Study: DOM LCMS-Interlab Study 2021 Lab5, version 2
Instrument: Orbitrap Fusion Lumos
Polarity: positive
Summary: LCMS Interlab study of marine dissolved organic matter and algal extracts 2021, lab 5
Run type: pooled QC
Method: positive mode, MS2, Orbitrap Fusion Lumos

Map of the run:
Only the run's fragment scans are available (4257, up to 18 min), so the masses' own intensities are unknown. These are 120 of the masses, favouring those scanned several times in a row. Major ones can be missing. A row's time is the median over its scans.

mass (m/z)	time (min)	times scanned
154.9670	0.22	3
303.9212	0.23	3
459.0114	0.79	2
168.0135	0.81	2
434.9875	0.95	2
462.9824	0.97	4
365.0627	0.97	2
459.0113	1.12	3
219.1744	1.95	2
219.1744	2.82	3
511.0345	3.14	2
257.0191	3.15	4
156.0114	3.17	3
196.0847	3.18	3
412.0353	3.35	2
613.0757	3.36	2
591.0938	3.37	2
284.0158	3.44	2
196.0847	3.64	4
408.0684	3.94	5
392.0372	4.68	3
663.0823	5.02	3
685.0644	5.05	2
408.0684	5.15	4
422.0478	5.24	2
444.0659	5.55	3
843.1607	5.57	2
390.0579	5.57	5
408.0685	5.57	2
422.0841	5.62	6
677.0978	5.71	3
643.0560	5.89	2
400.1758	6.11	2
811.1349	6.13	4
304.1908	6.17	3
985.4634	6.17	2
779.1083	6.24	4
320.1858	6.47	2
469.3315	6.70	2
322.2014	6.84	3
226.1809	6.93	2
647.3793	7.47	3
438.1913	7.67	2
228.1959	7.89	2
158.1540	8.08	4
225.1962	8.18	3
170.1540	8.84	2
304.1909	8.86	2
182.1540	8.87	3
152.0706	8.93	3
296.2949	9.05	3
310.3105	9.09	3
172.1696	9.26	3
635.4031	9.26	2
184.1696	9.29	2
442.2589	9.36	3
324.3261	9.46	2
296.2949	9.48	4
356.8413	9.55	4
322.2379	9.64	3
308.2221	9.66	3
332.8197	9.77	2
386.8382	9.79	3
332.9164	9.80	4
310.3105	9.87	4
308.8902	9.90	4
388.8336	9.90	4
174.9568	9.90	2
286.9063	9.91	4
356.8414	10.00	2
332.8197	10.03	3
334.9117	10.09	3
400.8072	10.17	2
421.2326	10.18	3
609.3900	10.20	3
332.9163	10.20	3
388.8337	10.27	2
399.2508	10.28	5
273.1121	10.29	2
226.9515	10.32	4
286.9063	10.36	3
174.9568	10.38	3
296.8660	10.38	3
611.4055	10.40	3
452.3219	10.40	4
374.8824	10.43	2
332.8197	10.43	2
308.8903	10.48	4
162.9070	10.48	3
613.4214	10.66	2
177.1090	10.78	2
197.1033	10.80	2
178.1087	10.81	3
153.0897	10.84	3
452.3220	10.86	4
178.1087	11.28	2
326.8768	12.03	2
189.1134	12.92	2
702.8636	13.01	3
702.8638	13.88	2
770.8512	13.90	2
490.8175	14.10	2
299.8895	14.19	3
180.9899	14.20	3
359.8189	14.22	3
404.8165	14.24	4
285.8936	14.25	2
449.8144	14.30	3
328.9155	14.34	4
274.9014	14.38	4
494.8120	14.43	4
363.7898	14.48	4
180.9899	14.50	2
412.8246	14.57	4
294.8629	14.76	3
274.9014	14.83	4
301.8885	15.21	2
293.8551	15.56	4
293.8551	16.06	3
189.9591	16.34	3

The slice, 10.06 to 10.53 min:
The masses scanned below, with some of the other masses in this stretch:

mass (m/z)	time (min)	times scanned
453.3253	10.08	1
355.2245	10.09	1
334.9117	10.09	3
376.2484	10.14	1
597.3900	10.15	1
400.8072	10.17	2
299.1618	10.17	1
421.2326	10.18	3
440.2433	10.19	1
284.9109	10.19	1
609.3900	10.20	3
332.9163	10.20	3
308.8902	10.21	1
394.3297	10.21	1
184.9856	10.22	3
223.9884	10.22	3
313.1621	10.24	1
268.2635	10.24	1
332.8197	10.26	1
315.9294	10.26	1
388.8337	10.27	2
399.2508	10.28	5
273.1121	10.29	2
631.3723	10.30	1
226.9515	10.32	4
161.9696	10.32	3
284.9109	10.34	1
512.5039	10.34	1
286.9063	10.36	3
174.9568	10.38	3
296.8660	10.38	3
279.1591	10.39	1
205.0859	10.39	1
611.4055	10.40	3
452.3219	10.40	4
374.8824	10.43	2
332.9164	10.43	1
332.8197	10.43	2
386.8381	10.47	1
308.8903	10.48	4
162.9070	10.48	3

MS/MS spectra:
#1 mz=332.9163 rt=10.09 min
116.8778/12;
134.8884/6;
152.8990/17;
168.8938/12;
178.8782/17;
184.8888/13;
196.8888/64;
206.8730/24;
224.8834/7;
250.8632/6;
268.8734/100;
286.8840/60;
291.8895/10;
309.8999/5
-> Reads as inorganic or metal-containing ion.

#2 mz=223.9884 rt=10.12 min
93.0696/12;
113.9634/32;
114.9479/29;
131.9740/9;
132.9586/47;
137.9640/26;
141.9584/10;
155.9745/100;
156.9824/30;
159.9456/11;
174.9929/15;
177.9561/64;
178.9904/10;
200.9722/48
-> Reads as inorganic or metal-containing ion.

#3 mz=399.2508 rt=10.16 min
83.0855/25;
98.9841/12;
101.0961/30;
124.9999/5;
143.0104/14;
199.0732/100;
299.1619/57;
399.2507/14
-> Putatively Tri(butoxyethyl)phosphate (C18H39O7P, [M+H]+): C(COCCCC)OP(=O)(OCCOCCCC)OCCOCCCC. Compound class: Organic acids and derivatives > Organic phosphoric acids and derivatives.
Assigned peaks: m/z 83.0855 C6H11+ | m/z 98.9841 H4O4P+ | m/z 101.0961 C6H13O+ from *CCOCCCC | m/z 124.9999 C2H6O4P+ | m/z 143.0104 C2H8O5P+ | m/z 199.0732 C6H16O5P+ | m/z 299.1619 C12H28O6P+ from *OP(=O)(OCCOCCCC)OCCOCCCC | m/z 399.2507 precursor

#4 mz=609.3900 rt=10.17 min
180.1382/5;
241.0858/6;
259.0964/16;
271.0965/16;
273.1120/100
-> [M+H]+ of C36H52N2O6; best candidate, uncertain: COc1cc(CNC(=O)CCCCC=CC(C)C)cc(-c2cc(CNC(=O)CCCCC=CC(C)C)cc(OC)c2O)c1O.
Assigned peaks: m/z 180.1382 C11H18NO+ | m/z 241.0858 C15H13O3+ | m/z 259.0964 C15H15O4+ | m/z 271.0965 C16H15O4+ | m/z 273.1120 C16H17O4+
Chance of each structure for C36H52N2O6 [M+H]+: 0.54 COc1cc(CNC(=O)CCCCC=CC(C)C)cc(-c2cc(CNC(=O)CCCCC=CC(C)C)cc(OC)c2O)c1O | 0.06 COc1c(O)ccc(CNC(=O)CCCCC=CC(C)C)c1-c1c(CNC(=O)CCCCC=CC(C)C)ccc(O)c1OC | 0.06 COc1cc(CNC(=O)CCCCC=CC(C)C)cc(-c2c(CNC(=O)CCCCC=CC(C)C)ccc(O)c2OC)c1O | 0.05 COc1cc(CNC(=O)CCCCC=CC(C)C)ccc1Oc1cc(CNC(=O)CCCCC=CC(C)C)cc(OC)c1O | 0.29 something else

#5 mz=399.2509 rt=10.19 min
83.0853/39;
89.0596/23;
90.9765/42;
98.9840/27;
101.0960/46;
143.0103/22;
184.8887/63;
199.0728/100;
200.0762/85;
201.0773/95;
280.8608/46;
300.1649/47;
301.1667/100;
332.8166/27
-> Tentative composition C18H40O7P+.

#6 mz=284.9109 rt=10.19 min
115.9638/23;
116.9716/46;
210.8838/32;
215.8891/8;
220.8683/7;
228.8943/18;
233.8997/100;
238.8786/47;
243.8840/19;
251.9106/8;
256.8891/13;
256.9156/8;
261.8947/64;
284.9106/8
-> Reads as inorganic or metal-containing ion.

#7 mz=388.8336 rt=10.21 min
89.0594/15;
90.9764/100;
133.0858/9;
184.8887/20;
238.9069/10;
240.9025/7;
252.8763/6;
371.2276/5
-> Reads as inorganic or metal-containing ion.

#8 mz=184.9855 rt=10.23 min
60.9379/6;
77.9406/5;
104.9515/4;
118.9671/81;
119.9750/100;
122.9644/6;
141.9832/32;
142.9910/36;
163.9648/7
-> Reads as inorganic or metal-containing ion.

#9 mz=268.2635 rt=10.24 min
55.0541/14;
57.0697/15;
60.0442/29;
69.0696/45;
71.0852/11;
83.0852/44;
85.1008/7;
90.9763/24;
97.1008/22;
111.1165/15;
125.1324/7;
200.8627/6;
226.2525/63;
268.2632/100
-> Tentative composition C17H34NO+.
Assigned peaks: m/z 55.0541 C4H7+ | m/z 57.0697 C4H9+ | m/z 60.0442 C2H6NO+ | m/z 69.0696 C5H9+ (loss of C12H25NO) | m/z 71.0852 C5H11+ (loss of C12H23NO) | m/z 83.0852 C6H11+ (loss of C11H23NO) | m/z 85.1008 C6H13+ (loss of C11H21NO) | m/z 97.1008 C7H13+ (loss of C10H21NO) | m/z 111.1165 C8H15+ (loss of C9H19NO) | m/z 125.1324 C9H17+ (loss of C8H17NO) | m/z 226.2525 C15H32N+ (loss of C2H2O) | m/z 268.2632 precursor

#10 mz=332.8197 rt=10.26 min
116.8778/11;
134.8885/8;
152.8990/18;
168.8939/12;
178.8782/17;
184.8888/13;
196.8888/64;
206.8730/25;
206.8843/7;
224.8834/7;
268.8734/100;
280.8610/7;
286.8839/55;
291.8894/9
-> Reads as inorganic or metal-containing ion.

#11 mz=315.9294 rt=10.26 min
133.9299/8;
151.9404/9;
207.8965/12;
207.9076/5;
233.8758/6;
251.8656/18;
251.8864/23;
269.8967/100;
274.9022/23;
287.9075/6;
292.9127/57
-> Reads as inorganic or metal-containing ion.

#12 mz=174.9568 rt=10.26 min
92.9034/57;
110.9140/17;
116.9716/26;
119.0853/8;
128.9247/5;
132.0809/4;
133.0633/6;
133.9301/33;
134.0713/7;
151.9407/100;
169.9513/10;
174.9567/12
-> Reads as inorganic or metal-containing ion.

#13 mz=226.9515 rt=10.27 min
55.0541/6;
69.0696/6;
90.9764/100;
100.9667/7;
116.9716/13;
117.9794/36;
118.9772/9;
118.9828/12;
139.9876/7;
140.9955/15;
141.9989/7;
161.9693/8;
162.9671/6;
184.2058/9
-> Reads as salt cluster ion.

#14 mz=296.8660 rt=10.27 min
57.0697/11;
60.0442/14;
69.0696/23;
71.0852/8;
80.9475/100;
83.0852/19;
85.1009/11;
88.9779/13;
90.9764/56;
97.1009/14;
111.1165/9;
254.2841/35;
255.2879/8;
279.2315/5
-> No formula scored well. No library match.

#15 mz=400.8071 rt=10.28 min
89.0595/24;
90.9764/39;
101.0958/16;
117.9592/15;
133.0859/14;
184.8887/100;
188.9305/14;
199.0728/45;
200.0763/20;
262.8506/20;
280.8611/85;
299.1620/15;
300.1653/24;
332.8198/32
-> Reads as inorganic or metal-containing ion.

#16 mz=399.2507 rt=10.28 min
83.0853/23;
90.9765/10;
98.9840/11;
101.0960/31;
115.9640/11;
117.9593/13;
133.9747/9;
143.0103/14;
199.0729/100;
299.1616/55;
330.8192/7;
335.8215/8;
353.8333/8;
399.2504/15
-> Tri(butoxyethyl)phosphate, CCCCOCCOP(=O)(OCCOCCCC)OCCOCCCC; C18H39O7P, [M+H]+. No standard was run. Likely class: Organic phosphoric acids and derivatives.
Assigned peaks: m/z 83.0853 C6H11+ | m/z 98.9840 H4O4P+ | m/z 101.0960 C6H13O+ from *CCOCCCC | m/z 143.0103 C2H8O5P+ | m/z 199.0729 C6H16O5P+ | m/z 299.1616 C12H28O6P+ from *OP(=O)(OCCOCCCC)OCCOCCCC | m/z 399.2504 precursor
Chance of each structure for C18H39O7P [M+H]+: 0.91 Tri(butoxyethyl)phosphate, CCCCOCCOP(=O)(OCCOCCCC)OCCOCCCC | 0.09 something else

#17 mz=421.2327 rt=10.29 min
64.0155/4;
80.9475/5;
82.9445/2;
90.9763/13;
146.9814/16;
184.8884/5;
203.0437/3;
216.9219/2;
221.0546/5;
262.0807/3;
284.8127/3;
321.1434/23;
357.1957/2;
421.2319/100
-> Likely Tri(butoxyethyl)phosphate, CCCCOCCOP(=O)(OCCOCCCC)OCCOCCCC (C18H39O7P, [M+Na]+). Likely class: Organic phosphoric acids and derivatives. This ion alone may not settle the call.
Assigned peaks: m/z 146.9814 C2H5NaO4P+ | m/z 203.0437 C6H13NaO4P+ | m/z 221.0546 C6H15NaO5P+ | m/z 321.1434 C12H27NaO6P+ (loss of C6H12O) | m/z 421.2319 precursor

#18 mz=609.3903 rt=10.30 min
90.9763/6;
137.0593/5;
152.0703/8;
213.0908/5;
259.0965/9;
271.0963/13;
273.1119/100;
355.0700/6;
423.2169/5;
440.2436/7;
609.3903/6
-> [M+H]+ of C36H52N2O6; best candidate, uncertain: COc1cc(CNC(=O)CCCCC=CC(C)C)cc(-c2cc(CNC(=O)CCCCC=CC(C)C)cc(OC)c2O)c1O.
Assigned peaks: m/z 137.0593 C8H9O2+ | m/z 152.0703 C8H10NO2+ | m/z 213.0908 C14H13O2+ | m/z 259.0965 C15H15O4+ | m/z 271.0963 C16H15O4+ | m/z 273.1119 C16H17O4+ | m/z 423.2169 C26H31O5+ (loss of C10H22N2O) | m/z 440.2436 C26H34NO5+ (loss of C10H19NO) | m/z 609.3903 precursor
Chance of each structure for C36H52N2O6 [M+H]+: 0.51 COc1cc(CNC(=O)CCCCC=CC(C)C)cc(-c2cc(CNC(=O)CCCCC=CC(C)C)cc(OC)c2O)c1O | 0.06 COc1c(O)ccc(CNC(=O)CCCCC=CC(C)C)c1-c1c(CNC(=O)CCCCC=CC(C)C)ccc(O)c1OC | 0.06 COc1cc(CNC(=O)CCCCC=CC(C)C)cc(-c2c(CNC(=O)CCCCC=CC(C)C)ccc(O)c2OC)c1O | 0.05 COc1cc(CNC(=O)CCCCC=CC(C)C)ccc1Oc1cc(CNC(=O)CCCCC=CC(C)C)cc(OC)c1O | 0.32 something else

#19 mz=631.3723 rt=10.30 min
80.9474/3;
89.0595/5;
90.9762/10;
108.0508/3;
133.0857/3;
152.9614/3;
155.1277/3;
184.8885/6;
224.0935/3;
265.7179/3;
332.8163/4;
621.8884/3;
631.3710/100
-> The ion is C36H52N2NaO6+. This ion alone may not settle the call.

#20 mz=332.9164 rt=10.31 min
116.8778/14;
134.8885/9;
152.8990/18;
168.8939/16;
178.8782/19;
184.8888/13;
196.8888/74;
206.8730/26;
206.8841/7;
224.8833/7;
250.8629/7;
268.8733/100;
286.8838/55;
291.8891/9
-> Reads as inorganic or metal-containing ion.

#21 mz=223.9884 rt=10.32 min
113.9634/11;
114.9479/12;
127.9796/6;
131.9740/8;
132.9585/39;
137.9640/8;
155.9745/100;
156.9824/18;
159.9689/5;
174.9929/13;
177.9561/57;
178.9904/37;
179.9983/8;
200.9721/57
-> Reads as inorganic or metal-containing ion.

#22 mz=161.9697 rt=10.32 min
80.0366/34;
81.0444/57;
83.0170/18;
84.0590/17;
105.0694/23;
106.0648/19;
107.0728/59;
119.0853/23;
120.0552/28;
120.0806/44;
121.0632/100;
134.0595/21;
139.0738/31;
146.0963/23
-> No formula scored well. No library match.

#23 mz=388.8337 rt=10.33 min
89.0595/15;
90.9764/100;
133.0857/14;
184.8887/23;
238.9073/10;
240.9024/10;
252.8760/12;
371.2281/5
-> Reads as inorganic or metal-containing ion.

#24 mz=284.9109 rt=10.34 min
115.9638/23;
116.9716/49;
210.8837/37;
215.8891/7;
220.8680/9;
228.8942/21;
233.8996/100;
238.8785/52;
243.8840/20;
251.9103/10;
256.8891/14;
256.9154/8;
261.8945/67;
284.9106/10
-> Reads as inorganic or metal-containing ion.

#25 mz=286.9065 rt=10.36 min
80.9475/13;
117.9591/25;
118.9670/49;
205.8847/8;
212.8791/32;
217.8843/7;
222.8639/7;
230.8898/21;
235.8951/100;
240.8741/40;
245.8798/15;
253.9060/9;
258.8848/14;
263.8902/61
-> Reads as inorganic or metal-containing ion.

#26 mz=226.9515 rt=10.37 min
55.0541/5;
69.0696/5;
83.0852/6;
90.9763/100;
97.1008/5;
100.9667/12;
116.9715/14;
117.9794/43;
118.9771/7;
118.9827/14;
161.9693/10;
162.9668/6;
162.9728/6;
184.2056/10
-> Reads as salt cluster ion.

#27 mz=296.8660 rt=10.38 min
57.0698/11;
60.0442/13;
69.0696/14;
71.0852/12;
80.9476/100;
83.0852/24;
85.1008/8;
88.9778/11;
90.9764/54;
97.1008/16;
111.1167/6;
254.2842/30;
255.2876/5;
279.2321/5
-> No formula scored well. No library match.

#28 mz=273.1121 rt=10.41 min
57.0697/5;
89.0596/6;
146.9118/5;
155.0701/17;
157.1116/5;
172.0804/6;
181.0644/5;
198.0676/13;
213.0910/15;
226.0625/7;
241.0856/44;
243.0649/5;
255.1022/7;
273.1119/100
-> The ion is C16H17O4+.
Assigned peaks: m/z 57.0697 C4H9+ | m/z 155.0701 C8H11O3+ (loss of C8H6O) | m/z 181.0644 C13H9O+ (loss of C3H8O3) | m/z 198.0676 C13H10O2+• | m/z 213.0910 C14H13O2+ (loss of C2H4O2) | m/z 226.0625 C14H10O3+• | m/z 241.0856 C15H13O3+ (loss of CH4O) | m/z 243.0649 C14H11O4+ (loss of C2H6) | m/z 273.1119 precursor

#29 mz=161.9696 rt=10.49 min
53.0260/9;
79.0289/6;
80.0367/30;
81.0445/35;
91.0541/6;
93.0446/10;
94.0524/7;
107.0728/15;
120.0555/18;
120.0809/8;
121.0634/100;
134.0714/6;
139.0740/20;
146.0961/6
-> No formula scored well. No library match.

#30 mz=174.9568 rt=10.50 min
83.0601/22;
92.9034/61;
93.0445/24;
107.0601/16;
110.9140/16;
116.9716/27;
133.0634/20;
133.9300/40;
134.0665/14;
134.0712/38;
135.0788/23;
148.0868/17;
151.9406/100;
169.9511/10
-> Reads as inorganic or metal-containing ion. A better scan would help confirm this.

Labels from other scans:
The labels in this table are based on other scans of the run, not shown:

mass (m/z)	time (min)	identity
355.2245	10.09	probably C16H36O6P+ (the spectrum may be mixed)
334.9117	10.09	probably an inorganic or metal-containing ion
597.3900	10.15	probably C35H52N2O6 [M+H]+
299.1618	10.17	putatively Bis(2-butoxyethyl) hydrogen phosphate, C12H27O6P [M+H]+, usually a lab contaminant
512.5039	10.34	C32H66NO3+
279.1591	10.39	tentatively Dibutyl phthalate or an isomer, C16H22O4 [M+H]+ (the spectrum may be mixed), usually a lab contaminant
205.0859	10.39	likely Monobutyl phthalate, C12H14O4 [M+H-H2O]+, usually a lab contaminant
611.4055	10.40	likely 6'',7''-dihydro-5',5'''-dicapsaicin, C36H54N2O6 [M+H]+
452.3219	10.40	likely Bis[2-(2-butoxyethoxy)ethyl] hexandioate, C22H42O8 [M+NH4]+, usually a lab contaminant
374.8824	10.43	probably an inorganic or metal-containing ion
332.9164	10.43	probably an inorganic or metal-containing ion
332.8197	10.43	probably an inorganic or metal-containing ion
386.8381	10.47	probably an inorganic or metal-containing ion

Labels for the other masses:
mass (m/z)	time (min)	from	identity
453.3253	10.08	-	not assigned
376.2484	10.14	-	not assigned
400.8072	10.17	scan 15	probably an inorganic or metal-containing ion
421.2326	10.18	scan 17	likely Tri(butoxyethyl)phosphate, C18H39O7P [M+Na]+, usually a lab contaminant
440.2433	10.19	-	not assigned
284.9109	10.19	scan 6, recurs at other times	probably an inorganic or metal-containing ion (perhaps background, or a peak's tail)
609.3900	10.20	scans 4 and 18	tentatively COc1cc(CNC(=O)CCCCC=CC(C)C)cc(-c2cc(CNC(=O)CCCCC=CC(C)C)cc(OC)c2O)c1O, C36H52N2O6 [M+H]+
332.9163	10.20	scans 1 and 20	probably an inorganic or metal-containing ion
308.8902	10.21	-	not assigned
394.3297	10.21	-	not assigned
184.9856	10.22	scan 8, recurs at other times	probably an inorganic or metal-containing ion (perhaps background, or a peak's tail)
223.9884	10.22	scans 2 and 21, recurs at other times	probably an inorganic or metal-containing ion (perhaps background, or a peak's tail)
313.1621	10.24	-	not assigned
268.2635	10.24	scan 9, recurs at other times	tentatively C17H34NO+ (perhaps background, or a peak's tail)
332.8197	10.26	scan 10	probably an inorganic or metal-containing ion
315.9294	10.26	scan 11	probably an inorganic or metal-containing ion
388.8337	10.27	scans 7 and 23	probably an inorganic or metal-containing ion
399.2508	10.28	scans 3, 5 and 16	putatively Tri(butoxyethyl)phosphate, C18H39O7P [M+H]+, usually a lab contaminant
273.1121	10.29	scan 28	C16H17O4+
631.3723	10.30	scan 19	probably C36H52N2NaO6+
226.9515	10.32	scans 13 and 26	probably a salt cluster ion
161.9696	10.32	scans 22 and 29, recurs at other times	not assigned (perhaps background, or a peak's tail)
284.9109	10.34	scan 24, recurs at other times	probably an inorganic or metal-containing ion (perhaps background, or a peak's tail)
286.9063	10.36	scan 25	probably an inorganic or metal-containing ion
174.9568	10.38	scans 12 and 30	probably an inorganic or metal-containing ion
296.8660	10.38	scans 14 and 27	not assigned
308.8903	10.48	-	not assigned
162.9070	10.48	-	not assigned